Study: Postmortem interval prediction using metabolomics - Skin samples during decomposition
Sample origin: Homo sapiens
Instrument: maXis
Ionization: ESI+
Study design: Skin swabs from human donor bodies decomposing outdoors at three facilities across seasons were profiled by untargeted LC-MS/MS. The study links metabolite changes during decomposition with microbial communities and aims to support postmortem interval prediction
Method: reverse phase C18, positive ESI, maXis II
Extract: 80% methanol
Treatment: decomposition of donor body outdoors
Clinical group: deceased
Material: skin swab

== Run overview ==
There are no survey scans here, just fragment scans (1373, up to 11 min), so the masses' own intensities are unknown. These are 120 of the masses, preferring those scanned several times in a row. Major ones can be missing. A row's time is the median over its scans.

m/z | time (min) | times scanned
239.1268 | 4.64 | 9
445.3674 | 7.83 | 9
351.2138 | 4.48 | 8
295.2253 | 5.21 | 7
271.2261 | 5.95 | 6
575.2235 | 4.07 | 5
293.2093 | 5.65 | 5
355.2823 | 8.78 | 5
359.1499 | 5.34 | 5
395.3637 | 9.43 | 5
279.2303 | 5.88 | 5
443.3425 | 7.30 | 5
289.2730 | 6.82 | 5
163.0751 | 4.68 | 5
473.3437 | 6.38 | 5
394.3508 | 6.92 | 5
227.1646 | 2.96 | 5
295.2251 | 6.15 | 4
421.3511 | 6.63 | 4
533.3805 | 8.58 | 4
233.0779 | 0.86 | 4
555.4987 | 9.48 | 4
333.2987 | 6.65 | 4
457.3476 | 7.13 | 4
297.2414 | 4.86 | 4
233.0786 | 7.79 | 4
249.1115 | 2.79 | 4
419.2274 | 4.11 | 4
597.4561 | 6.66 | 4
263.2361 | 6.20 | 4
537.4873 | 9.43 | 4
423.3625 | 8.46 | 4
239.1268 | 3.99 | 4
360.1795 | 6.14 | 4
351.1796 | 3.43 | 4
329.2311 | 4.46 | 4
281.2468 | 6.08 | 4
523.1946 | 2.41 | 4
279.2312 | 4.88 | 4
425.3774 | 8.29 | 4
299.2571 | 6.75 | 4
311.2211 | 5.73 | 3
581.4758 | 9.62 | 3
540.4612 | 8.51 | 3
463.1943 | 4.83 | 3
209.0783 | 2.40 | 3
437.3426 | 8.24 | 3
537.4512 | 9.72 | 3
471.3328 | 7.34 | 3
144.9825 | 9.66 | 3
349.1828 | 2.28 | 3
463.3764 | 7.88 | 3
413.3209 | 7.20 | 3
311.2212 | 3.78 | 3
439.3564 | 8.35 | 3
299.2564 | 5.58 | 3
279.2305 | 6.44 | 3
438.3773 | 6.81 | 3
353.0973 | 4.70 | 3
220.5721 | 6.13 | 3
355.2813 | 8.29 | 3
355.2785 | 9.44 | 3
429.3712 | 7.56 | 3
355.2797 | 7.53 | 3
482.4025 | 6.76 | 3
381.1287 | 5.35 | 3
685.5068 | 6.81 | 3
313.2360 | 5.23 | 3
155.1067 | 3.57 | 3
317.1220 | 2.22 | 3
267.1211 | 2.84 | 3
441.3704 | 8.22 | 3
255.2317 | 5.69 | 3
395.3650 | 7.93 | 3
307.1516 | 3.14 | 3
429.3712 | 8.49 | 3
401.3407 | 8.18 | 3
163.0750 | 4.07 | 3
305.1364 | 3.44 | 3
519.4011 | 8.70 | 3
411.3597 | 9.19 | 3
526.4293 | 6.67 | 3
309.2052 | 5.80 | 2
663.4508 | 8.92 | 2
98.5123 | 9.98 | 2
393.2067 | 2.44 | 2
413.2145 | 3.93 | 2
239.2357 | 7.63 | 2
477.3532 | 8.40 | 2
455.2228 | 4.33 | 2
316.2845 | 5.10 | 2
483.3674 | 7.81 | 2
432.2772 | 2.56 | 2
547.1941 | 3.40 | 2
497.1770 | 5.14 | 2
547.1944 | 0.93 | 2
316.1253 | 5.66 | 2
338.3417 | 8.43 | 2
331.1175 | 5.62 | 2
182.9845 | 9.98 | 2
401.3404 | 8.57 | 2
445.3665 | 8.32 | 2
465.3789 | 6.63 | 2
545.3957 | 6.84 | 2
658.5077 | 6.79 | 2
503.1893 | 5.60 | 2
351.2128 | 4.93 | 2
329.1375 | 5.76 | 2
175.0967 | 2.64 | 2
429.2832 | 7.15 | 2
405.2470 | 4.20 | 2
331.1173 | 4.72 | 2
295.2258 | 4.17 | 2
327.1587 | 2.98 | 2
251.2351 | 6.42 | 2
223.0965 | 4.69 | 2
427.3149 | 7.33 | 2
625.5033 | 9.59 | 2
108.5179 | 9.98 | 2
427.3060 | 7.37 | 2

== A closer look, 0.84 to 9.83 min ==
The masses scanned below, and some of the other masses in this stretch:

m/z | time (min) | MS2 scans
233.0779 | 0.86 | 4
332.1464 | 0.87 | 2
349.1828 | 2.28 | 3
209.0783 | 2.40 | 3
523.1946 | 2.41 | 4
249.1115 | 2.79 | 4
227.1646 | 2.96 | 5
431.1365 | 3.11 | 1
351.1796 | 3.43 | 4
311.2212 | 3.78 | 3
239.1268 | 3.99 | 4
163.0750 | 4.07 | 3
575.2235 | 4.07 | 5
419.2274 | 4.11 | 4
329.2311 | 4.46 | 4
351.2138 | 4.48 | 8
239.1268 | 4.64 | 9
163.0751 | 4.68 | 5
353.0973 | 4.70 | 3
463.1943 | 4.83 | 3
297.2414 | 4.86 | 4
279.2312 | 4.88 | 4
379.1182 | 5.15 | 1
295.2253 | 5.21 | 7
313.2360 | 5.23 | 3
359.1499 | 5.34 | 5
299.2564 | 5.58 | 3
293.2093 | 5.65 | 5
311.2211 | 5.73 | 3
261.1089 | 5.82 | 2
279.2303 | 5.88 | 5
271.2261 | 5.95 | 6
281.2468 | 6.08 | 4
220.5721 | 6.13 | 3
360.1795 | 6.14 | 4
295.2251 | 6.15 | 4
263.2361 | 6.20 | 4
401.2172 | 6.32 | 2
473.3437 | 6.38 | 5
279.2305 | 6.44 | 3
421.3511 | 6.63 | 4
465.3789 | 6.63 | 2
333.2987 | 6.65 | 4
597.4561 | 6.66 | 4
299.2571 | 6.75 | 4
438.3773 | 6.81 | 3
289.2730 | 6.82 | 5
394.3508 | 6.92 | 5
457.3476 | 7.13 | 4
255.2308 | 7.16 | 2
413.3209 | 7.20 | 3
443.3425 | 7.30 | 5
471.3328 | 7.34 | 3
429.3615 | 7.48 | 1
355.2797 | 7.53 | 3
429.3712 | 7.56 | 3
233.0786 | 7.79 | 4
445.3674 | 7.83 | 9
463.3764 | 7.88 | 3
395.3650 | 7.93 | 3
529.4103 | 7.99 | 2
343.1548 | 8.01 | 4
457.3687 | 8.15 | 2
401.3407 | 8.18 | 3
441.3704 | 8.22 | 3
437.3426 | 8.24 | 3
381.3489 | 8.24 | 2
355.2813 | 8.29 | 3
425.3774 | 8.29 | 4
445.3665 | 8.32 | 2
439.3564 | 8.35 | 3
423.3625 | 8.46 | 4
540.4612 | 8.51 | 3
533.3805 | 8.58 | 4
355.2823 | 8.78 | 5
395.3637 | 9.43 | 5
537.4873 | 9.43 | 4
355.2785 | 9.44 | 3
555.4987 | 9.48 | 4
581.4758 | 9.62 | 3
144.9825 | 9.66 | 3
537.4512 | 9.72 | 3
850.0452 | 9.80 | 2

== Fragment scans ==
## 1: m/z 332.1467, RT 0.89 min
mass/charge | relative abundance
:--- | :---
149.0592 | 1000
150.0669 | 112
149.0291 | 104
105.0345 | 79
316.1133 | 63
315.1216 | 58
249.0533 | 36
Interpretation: [M+NH4]+ of C18H18O5: Diethylene glycol dibenzoate, O=C(OCCOCCOC(=O)c1ccccc1)c1ccccc1. Confidence 0.96. Class: Benzene and substituted derivatives.
Assigned peaks: 105.0345 = C7H5O+ benzoyl | 149.0592 = C9H9O2+ (*CCOC(=O)c1ccccc1) | 315.1216 = C18H19O5+ (NH3 lost)
Ranked candidates for C18H18O5 [M+NH4]+: 0.96 Diethylene glycol dibenzoate, O=C(OCCOCCOC(=O)c1ccccc1)c1ccccc1 | 0.04 other

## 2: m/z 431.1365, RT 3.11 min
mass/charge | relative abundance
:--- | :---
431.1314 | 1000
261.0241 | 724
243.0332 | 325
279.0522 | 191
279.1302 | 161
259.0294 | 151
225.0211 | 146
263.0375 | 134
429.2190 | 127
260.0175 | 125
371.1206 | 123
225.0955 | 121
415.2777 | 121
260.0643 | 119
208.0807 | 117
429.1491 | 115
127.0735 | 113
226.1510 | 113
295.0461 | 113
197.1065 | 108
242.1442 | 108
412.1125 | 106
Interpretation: Ranked ion formulas (unconfirmed): C20H23N4O5S+, score 0.15.

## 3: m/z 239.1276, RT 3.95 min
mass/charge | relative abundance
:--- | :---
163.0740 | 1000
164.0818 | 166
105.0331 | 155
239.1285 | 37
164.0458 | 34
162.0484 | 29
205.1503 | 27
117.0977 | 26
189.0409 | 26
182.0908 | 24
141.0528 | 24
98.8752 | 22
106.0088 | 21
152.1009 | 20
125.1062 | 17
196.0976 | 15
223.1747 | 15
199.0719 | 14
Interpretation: Ion C13H19O4+, likely [M+H]+ of C13H18O4; structure open. Confidence 0.98. Class: Benzene and substituted derivatives.
Assigned peaks: 105.0331 = C7H5O+ | 163.0740 = C10H11O2+ (C3H8O2 lost) | 239.1285 = C13H19O4+ precursor

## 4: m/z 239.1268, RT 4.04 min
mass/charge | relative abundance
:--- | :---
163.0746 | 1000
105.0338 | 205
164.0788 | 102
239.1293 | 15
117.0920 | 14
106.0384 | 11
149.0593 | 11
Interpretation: Ion C13H19O4+, likely [M+H]+ of C13H18O4; structure open. Confidence 1.00. Class: Benzene and substituted derivatives.
Assigned peaks: 105.0338 = C7H5O+ | 163.0746 = C10H11O2+ (C3H8O2 lost) | 239.1293 = C13H19O4+ precursor

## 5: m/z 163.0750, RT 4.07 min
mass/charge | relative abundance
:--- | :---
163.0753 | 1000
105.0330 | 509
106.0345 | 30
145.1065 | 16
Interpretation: Composition C10H11O2+; not identified further. May be an in-source fragment. Confidence 1.00.
Assigned peaks: 105.0330 = C7H5O+ (C3H6O lost) | 163.0753 = C10H11O2+ precursor

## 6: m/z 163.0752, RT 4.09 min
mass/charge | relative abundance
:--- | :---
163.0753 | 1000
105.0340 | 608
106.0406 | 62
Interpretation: Composition C10H11O2+; not identified further. May be an in-source fragment. Confidence 1.00.
Assigned peaks: 105.0340 = C7H5O+ (C3H6O lost) | 163.0753 = C10H11O2+ precursor

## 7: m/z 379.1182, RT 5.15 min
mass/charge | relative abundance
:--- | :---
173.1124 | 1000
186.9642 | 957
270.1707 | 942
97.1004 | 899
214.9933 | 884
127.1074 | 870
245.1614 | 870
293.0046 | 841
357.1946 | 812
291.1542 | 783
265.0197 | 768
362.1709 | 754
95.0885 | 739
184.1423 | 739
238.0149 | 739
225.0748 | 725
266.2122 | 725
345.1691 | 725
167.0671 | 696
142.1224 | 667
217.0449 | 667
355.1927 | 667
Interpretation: Best ion formula, uncertain: C20H20NaO6+. This ion alone may not settle the call. Much of the strong signal is not assigned to this ion.

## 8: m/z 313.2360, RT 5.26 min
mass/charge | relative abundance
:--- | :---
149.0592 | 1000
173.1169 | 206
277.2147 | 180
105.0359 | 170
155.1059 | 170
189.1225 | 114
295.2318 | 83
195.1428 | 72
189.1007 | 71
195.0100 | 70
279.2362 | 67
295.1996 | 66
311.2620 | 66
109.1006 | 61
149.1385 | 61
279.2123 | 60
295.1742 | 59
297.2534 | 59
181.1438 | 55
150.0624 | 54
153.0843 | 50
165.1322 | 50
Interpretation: Composition C18H33O4+; not identified further. Confidence 0.92.
Assigned peaks: 109.1006 = C8H13+ | 149.0592 = C9H9O2+ | 155.1059 = C9H15O2+ | 173.1169 = C9H17O3+ | 277.2147 = C18H29O2+ (2 H2O lost)

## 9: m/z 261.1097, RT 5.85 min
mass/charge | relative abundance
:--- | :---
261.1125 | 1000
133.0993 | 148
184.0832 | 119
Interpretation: Ion C13H18NaO4+, likely [M+Na]+ of C13H18O4; structure open. Confidence 0.91. Class: Benzene and substituted derivatives. This ion alone may not settle the call.

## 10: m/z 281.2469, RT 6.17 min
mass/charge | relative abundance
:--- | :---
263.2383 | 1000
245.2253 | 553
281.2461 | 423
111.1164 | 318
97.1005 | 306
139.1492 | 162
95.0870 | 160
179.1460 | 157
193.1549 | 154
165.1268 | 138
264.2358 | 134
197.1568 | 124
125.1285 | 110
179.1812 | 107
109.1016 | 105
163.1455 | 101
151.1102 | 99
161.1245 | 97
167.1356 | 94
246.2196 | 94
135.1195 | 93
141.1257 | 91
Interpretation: Composition C18H33O2+; not identified further. Confidence 1.00. Class: Fatty Acyls.
Assigned peaks: 95.0870 = C7H11+ | 97.1005 = C7H13+ | 109.1016 = C8H13+ | 111.1164 = C8H15+ | 139.1492 = C10H19+ | 141.1257 = C9H17O+ | 151.1102 = C10H15O+ | 165.1268 = C11H17O+ | 179.1812 = C13H23+ | 245.2253 = C18H29+ (2 H2O lost) | 263.2383 = C18H31O+ (H2O lost) | 281.2461 = C18H33O2+ precursor

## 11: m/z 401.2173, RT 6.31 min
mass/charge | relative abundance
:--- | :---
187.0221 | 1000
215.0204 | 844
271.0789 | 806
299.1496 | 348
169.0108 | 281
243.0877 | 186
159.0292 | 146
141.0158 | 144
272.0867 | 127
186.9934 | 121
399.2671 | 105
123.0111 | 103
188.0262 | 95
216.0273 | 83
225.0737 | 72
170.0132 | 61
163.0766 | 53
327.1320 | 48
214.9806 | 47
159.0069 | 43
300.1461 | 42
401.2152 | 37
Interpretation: Ion C20H33O8+, likely [M+H]+ of C20H32O8; structure open. Confidence 0.96. Class: Carboxylic acids and derivatives.
Assigned peaks: 159.0292 = C6H7O5+ | 163.0766 = C10H11O2+ | 187.0221 = C7H7O6+ | 215.0204 = C8H7O7+ | 225.0737 = C11H13O5+ | 243.0877 = C11H15O6+ | 271.0789 = C12H15O7+ | 299.1496 = C15H23O6+ | 401.2152 = C20H33O8+ precursor

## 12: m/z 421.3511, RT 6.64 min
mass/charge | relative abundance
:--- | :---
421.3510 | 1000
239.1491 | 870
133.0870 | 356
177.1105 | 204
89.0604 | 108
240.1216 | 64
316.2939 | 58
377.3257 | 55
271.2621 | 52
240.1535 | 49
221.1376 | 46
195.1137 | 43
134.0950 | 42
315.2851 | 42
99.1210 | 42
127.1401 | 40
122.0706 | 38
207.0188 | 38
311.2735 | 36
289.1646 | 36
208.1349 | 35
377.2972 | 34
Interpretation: Composition C23H49O6+; not identified further. Confidence 0.99. Class: Organooxygen compounds. May be an in-source fragment.
Assigned peaks: 239.1491 = C10H23O6+ | 271.2621 = C17H35O2+ | 377.3257 = C21H45O5+ (C2H4O lost) | 421.3510 = C23H49O6+ precursor

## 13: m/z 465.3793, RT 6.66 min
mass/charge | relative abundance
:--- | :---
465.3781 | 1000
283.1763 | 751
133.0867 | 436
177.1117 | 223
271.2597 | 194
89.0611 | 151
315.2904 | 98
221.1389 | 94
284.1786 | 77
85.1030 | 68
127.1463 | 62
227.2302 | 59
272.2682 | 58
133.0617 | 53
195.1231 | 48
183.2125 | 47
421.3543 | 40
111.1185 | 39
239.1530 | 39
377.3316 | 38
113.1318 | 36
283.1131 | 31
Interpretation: Ion C25H53O7+, likely [M+H]+ of C25H52O7; structure open. Confidence 0.96.
Assigned peaks: 85.1030 = C6H13+ | 111.1185 = C8H15+ | 113.1318 = C8H17+ | 183.2125 = C13H27+ | 195.1231 = C8H19O5+ | 283.1763 = C12H27O7+ | 315.2904 = C19H39O3+ | 421.3543 = C23H49O6+ (C2H4O lost) | 465.3781 = C25H53O7+ precursor
Ranked candidates for C25H52O7 [M+H]+: 0.34 CCCCCCCCCCCCCOCCOCCOCCOCCOCCOCCO | 0.13 CC(C)CCCCCCCCCCOCCOCCOCCOCCOCCOCCO | 0.53 other

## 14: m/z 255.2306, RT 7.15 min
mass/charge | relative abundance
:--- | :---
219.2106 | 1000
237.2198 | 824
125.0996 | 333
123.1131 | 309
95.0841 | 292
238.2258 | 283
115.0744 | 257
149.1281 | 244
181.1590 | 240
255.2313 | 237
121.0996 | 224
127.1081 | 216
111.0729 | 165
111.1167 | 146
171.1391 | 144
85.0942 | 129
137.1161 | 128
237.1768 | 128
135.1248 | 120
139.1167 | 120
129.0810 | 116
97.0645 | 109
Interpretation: Composition C16H31O2+; not identified further. Confidence 0.97.
Assigned peaks: 95.0841 = C7H11+ | 97.0645 = C6H9O+ | 111.1167 = C8H15+ | 115.0744 = C6H11O2+ | 121.0996 = C9H13+ | 171.1391 = C10H19O2+ (C6H12 lost) | 181.1590 = C12H21O+ (C4H10O lost) | 219.2106 = C16H27+ (2 H2O lost) | 237.2198 = C16H29O+ (H2O lost) | 255.2313 = C16H31O2+ precursor
Ranked candidates for C16H30O2 [M+H]+: 0.09 5-hexadecanolide, CCCCCCCCCCCC1CCCC(=O)O1 | 0.03 5-Dodecyldihydro-2(3H)-furanone, CCCCCCCCCCCCC1CCC(=O)O1 | 0.88 other

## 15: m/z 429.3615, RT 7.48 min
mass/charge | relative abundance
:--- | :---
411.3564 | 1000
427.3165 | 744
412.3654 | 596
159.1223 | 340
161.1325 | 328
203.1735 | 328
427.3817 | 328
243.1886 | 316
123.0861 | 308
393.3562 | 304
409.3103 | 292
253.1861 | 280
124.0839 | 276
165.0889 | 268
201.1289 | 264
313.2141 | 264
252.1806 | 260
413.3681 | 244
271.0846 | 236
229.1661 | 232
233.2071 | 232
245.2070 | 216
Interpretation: No confident match or formula.

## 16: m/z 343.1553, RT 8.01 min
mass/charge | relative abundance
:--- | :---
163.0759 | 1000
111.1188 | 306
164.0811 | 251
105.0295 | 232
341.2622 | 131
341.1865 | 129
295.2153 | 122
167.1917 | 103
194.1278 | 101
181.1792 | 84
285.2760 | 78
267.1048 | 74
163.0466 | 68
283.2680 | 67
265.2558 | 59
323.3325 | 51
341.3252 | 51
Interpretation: Likely Di(propylene glycol) dibenzoate, CC(COCC(C)OC(=O)c1ccccc1)OC(=O)c1ccccc1 (C20H22O5, [M+H]+). Much of the strong signal is not assigned to this ion.

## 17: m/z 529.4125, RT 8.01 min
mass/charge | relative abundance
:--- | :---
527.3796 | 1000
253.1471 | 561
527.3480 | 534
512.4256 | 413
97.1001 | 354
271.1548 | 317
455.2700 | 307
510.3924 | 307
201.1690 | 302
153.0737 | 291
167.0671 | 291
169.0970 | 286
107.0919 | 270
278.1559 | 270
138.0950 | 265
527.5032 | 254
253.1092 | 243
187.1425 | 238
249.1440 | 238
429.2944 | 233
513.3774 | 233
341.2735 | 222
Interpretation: Fragments with one fitting formula: 97.1001 C7H13+.

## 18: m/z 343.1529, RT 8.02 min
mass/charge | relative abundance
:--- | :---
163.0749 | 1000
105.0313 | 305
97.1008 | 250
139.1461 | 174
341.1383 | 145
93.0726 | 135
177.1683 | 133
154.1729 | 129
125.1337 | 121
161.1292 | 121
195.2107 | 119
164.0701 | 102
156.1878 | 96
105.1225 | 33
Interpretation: Likely Di(propylene glycol) dibenzoate, CC(COCC(C)OC(=O)c1ccccc1)OC(=O)c1ccccc1 (C20H22O5, [M+H]+). Confidence 0.74.
Assigned peaks: 97.1008 = C7H13+ | 125.1337 = C9H17+ | 163.0749 = C10H11O2+ (*CC(C)OC(=O)c1ccccc1)
Ranked candidates for C20H22O5 [M+H]+: 0.74 Di(propylene glycol) dibenzoate, CC(COCC(C)OC(=O)c1ccccc1)OC(=O)c1ccccc1 | 0.26 other

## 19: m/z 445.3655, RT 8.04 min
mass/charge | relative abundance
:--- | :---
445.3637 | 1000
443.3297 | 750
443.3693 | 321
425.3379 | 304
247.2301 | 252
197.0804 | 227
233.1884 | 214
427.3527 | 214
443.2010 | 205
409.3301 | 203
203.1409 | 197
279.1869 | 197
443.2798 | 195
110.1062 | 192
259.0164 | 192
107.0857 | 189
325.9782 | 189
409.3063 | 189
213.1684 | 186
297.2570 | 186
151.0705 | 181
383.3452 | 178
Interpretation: Best ion formula, uncertain: C29H49O3+. Much of the strong signal is not assigned to this ion.

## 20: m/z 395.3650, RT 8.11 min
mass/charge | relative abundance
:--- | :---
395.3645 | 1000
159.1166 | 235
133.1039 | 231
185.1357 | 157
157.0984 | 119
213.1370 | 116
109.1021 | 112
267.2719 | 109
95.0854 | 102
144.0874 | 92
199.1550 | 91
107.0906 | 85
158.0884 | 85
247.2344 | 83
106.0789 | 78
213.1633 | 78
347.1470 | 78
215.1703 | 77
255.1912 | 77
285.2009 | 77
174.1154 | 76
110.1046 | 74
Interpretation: Best ion formula, uncertain: C29H47+. The call may need more than this one scan.

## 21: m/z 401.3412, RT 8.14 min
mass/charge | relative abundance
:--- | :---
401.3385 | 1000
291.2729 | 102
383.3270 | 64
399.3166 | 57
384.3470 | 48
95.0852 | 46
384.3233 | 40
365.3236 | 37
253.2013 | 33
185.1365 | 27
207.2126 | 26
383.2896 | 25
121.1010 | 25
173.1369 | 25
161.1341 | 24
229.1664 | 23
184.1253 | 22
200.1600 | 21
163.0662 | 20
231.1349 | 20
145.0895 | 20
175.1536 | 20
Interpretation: Best ion formula, uncertain: C27H45O2+.

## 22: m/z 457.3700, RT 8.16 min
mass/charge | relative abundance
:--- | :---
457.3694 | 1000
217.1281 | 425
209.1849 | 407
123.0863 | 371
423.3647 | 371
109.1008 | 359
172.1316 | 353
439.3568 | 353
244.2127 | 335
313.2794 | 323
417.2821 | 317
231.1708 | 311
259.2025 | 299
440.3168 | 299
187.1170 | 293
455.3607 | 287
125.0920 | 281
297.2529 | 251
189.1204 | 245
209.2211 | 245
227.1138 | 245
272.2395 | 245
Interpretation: Best ion formula, uncertain: C30H49O3+. This scan alone may not settle the call. Much of the strong signal is not assigned to this ion.

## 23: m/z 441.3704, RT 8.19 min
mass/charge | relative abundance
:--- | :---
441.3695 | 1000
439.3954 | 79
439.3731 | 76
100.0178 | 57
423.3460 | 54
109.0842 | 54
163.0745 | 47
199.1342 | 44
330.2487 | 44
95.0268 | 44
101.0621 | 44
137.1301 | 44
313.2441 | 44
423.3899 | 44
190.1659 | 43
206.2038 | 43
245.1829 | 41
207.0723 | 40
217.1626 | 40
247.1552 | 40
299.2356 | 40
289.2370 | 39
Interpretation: Best ion formula, uncertain: C30H49O2+. This scan alone may not settle the call.

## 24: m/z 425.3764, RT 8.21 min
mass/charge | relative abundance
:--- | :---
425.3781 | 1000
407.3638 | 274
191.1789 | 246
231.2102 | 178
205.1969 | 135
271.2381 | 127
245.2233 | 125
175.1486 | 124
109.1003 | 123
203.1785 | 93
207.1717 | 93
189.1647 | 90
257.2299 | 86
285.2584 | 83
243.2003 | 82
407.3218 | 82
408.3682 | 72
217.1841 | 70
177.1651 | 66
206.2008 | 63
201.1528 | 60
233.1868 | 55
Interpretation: Composition C30H49O+; not identified further. Confidence 0.99.
Assigned peaks: 109.1003 = C8H13+ | 175.1486 = C13H19+ | 177.1651 = C13H21+ | 189.1647 = C14H21+ | 191.1789 = C14H23+ | 203.1785 = C15H23+ | 205.1969 = C15H25+ | 231.2102 = C17H27+ | 285.2584 = C21H33+ | 407.3638 = C30H47+ (H2O lost) | 425.3781 = C30H49O+ precursor
Ranked candidates for C30H52O3 [M+H-2H2O]+: 0.24 Protopanaxadiol, CC(C)=CCCC(C)(O)C1CCC2(C)C1C(O)CC1C3(C)CCC(O)C(C)(C)C3CCC12C | 0.76 other

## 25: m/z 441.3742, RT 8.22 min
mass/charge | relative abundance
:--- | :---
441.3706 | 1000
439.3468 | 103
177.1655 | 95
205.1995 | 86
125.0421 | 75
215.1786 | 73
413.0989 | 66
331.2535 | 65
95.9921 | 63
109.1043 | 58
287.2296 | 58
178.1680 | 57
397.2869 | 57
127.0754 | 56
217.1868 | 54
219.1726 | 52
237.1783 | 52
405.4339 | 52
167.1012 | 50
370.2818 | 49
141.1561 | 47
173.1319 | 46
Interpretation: Best ion formula, uncertain: C30H49O2+. This scan alone may not settle the call.

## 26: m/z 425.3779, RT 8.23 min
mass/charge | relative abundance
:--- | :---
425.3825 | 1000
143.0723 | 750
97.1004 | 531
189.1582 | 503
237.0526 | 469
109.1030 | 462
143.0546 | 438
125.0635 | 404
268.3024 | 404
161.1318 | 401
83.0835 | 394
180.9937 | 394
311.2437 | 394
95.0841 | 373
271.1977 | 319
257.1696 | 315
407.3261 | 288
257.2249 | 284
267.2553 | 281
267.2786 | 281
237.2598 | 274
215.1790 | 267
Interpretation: Best ion formula, uncertain: C30H49O+. Much of the strong signal is not assigned to this ion.

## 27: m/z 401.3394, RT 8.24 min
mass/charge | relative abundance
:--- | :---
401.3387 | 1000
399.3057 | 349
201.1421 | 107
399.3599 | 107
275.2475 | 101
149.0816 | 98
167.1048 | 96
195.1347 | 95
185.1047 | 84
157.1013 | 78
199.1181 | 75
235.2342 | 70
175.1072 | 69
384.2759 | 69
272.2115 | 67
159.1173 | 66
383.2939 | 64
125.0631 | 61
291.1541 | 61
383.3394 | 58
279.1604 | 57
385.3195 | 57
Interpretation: Best ion formula, uncertain: C27H45O2+. This scan alone may not settle the call.

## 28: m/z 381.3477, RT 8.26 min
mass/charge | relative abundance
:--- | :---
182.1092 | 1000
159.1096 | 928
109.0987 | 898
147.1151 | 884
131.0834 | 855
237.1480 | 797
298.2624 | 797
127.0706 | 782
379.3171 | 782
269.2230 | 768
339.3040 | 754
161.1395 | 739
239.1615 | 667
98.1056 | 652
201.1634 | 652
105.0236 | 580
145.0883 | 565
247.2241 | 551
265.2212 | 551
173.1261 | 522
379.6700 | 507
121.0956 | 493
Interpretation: Mass differences fit C3H6 to 339.3040. Fragments with one fitting formula: 161.1395 C6H17N4O+, 121.0956 C4H13N2O2+.

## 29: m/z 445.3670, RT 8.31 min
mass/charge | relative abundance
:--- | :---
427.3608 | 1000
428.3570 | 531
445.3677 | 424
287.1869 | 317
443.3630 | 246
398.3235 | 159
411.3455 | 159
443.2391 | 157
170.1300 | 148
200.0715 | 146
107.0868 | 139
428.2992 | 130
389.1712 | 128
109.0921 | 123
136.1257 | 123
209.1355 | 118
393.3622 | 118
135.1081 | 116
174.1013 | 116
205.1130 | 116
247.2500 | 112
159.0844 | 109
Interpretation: Best ion formula, uncertain: C29H49O3+. Much of the strong signal is not assigned to this ion.

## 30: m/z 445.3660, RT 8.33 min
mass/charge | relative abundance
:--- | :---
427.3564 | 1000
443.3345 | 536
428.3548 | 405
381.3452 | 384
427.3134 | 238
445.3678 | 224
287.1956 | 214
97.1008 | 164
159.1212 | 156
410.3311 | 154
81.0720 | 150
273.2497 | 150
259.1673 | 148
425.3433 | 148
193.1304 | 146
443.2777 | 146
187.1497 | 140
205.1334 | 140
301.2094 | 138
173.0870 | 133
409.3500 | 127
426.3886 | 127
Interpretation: Best ion formula, uncertain: C29H49O3+. Much of the strong signal is not assigned to this ion.

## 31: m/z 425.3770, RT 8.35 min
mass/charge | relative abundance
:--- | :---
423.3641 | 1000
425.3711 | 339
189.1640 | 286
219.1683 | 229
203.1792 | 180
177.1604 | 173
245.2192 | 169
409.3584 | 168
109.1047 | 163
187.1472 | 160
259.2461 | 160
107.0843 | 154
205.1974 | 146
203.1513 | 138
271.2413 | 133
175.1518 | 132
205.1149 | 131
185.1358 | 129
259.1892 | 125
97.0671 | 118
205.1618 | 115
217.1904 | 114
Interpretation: Best ion formula, uncertain: C30H49O+.

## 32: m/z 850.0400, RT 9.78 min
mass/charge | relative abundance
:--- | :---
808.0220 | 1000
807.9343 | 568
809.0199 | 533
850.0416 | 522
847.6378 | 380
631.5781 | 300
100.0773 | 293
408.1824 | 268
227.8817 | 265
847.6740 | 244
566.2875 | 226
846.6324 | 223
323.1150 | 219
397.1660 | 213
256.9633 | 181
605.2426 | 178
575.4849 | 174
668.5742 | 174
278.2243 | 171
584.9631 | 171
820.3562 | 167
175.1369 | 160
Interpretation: Fragments with one fitting formula: 100.0773 C5H10NO+.

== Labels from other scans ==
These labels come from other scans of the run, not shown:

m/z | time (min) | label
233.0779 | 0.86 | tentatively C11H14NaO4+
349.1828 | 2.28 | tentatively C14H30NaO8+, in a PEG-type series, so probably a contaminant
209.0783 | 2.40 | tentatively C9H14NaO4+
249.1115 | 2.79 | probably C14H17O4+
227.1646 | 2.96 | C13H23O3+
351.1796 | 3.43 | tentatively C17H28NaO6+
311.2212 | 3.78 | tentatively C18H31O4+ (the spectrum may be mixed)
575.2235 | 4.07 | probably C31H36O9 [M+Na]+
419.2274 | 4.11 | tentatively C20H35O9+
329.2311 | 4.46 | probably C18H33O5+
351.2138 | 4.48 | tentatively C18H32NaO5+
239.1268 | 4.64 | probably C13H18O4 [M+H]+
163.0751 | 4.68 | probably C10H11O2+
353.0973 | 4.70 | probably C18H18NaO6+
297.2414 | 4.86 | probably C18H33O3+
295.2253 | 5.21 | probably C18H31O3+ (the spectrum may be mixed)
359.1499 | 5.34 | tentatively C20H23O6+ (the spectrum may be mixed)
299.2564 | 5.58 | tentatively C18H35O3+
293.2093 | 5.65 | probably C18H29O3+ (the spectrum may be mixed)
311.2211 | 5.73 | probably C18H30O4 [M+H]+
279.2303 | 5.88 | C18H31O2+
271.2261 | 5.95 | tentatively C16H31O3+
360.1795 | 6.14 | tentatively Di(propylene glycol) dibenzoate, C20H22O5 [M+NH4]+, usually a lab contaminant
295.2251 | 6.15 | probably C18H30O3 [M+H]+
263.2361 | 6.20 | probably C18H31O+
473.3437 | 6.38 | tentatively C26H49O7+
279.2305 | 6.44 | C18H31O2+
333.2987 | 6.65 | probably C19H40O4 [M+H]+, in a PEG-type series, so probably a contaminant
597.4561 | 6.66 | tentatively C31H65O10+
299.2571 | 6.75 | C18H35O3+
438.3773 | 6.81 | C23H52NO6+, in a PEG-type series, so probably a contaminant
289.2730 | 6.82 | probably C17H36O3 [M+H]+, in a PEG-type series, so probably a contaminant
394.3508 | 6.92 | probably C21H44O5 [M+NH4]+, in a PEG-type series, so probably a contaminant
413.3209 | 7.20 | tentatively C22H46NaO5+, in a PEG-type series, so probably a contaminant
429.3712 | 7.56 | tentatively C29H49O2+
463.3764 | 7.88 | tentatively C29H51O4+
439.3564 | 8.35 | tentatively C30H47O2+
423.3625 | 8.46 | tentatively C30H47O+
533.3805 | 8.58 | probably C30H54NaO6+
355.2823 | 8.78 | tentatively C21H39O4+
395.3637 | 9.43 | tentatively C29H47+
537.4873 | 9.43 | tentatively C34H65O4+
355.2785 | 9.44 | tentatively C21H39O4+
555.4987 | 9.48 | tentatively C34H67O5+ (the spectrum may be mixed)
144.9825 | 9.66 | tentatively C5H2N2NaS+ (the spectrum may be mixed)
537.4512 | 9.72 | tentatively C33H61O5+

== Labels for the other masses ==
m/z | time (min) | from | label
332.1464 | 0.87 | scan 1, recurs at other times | Diethylene glycol dibenzoate, C18H18O5 [M+NH4]+, usually a lab contaminant (perhaps background, or a peak's tail)
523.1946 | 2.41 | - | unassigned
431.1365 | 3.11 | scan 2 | unassigned
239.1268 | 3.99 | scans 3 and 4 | probably C13H18O4 [M+H]+
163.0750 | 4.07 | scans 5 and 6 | C10H11O2+
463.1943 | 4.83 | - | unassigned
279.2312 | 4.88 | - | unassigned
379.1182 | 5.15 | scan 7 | tentatively C20H20NaO6+ (the spectrum may be mixed)
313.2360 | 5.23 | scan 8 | C18H33O4+
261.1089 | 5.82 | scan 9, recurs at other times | probably C13H18O4 [M+Na]+ (perhaps background, or a peak's tail)
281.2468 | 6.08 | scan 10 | C18H33O2+
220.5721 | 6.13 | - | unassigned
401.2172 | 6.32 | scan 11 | probably C20H32O8 [M+H]+
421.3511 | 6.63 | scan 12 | C23H49O6+, in a PEG-type series, so probably a contaminant
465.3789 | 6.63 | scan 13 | probably C25H52O7 [M+H]+, in a PEG-type series, so probably a contaminant
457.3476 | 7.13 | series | likely an ethoxylated polymer, in a series 44.026 Da apart in neutral mass
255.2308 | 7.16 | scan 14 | C16H31O2+
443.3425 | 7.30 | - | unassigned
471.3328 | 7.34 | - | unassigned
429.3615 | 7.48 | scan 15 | unassigned
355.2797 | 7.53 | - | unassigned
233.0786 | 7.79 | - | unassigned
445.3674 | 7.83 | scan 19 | tentatively C29H49O3+ (the spectrum may be mixed)
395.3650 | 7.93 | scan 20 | tentatively C29H47+
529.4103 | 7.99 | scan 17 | unassigned
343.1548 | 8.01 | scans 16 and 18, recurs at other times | likely Di(propylene glycol) dibenzoate, C20H22O5 [M+H]+ (the spectrum may be mixed), usually a lab contaminant (perhaps background, or a peak's tail)
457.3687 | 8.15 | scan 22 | tentatively C30H49O3+ (the spectrum may be mixed)
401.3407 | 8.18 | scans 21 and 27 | tentatively C27H45O2+
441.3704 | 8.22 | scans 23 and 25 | tentatively C30H49O2+
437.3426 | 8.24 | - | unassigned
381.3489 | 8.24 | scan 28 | unassigned
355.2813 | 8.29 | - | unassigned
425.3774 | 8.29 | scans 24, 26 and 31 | C30H49O+
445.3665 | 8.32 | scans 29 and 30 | tentatively C29H49O3+ (the spectrum may be mixed)
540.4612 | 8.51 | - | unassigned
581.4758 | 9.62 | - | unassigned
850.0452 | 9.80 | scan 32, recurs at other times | unassigned (perhaps background, or a peak's tail)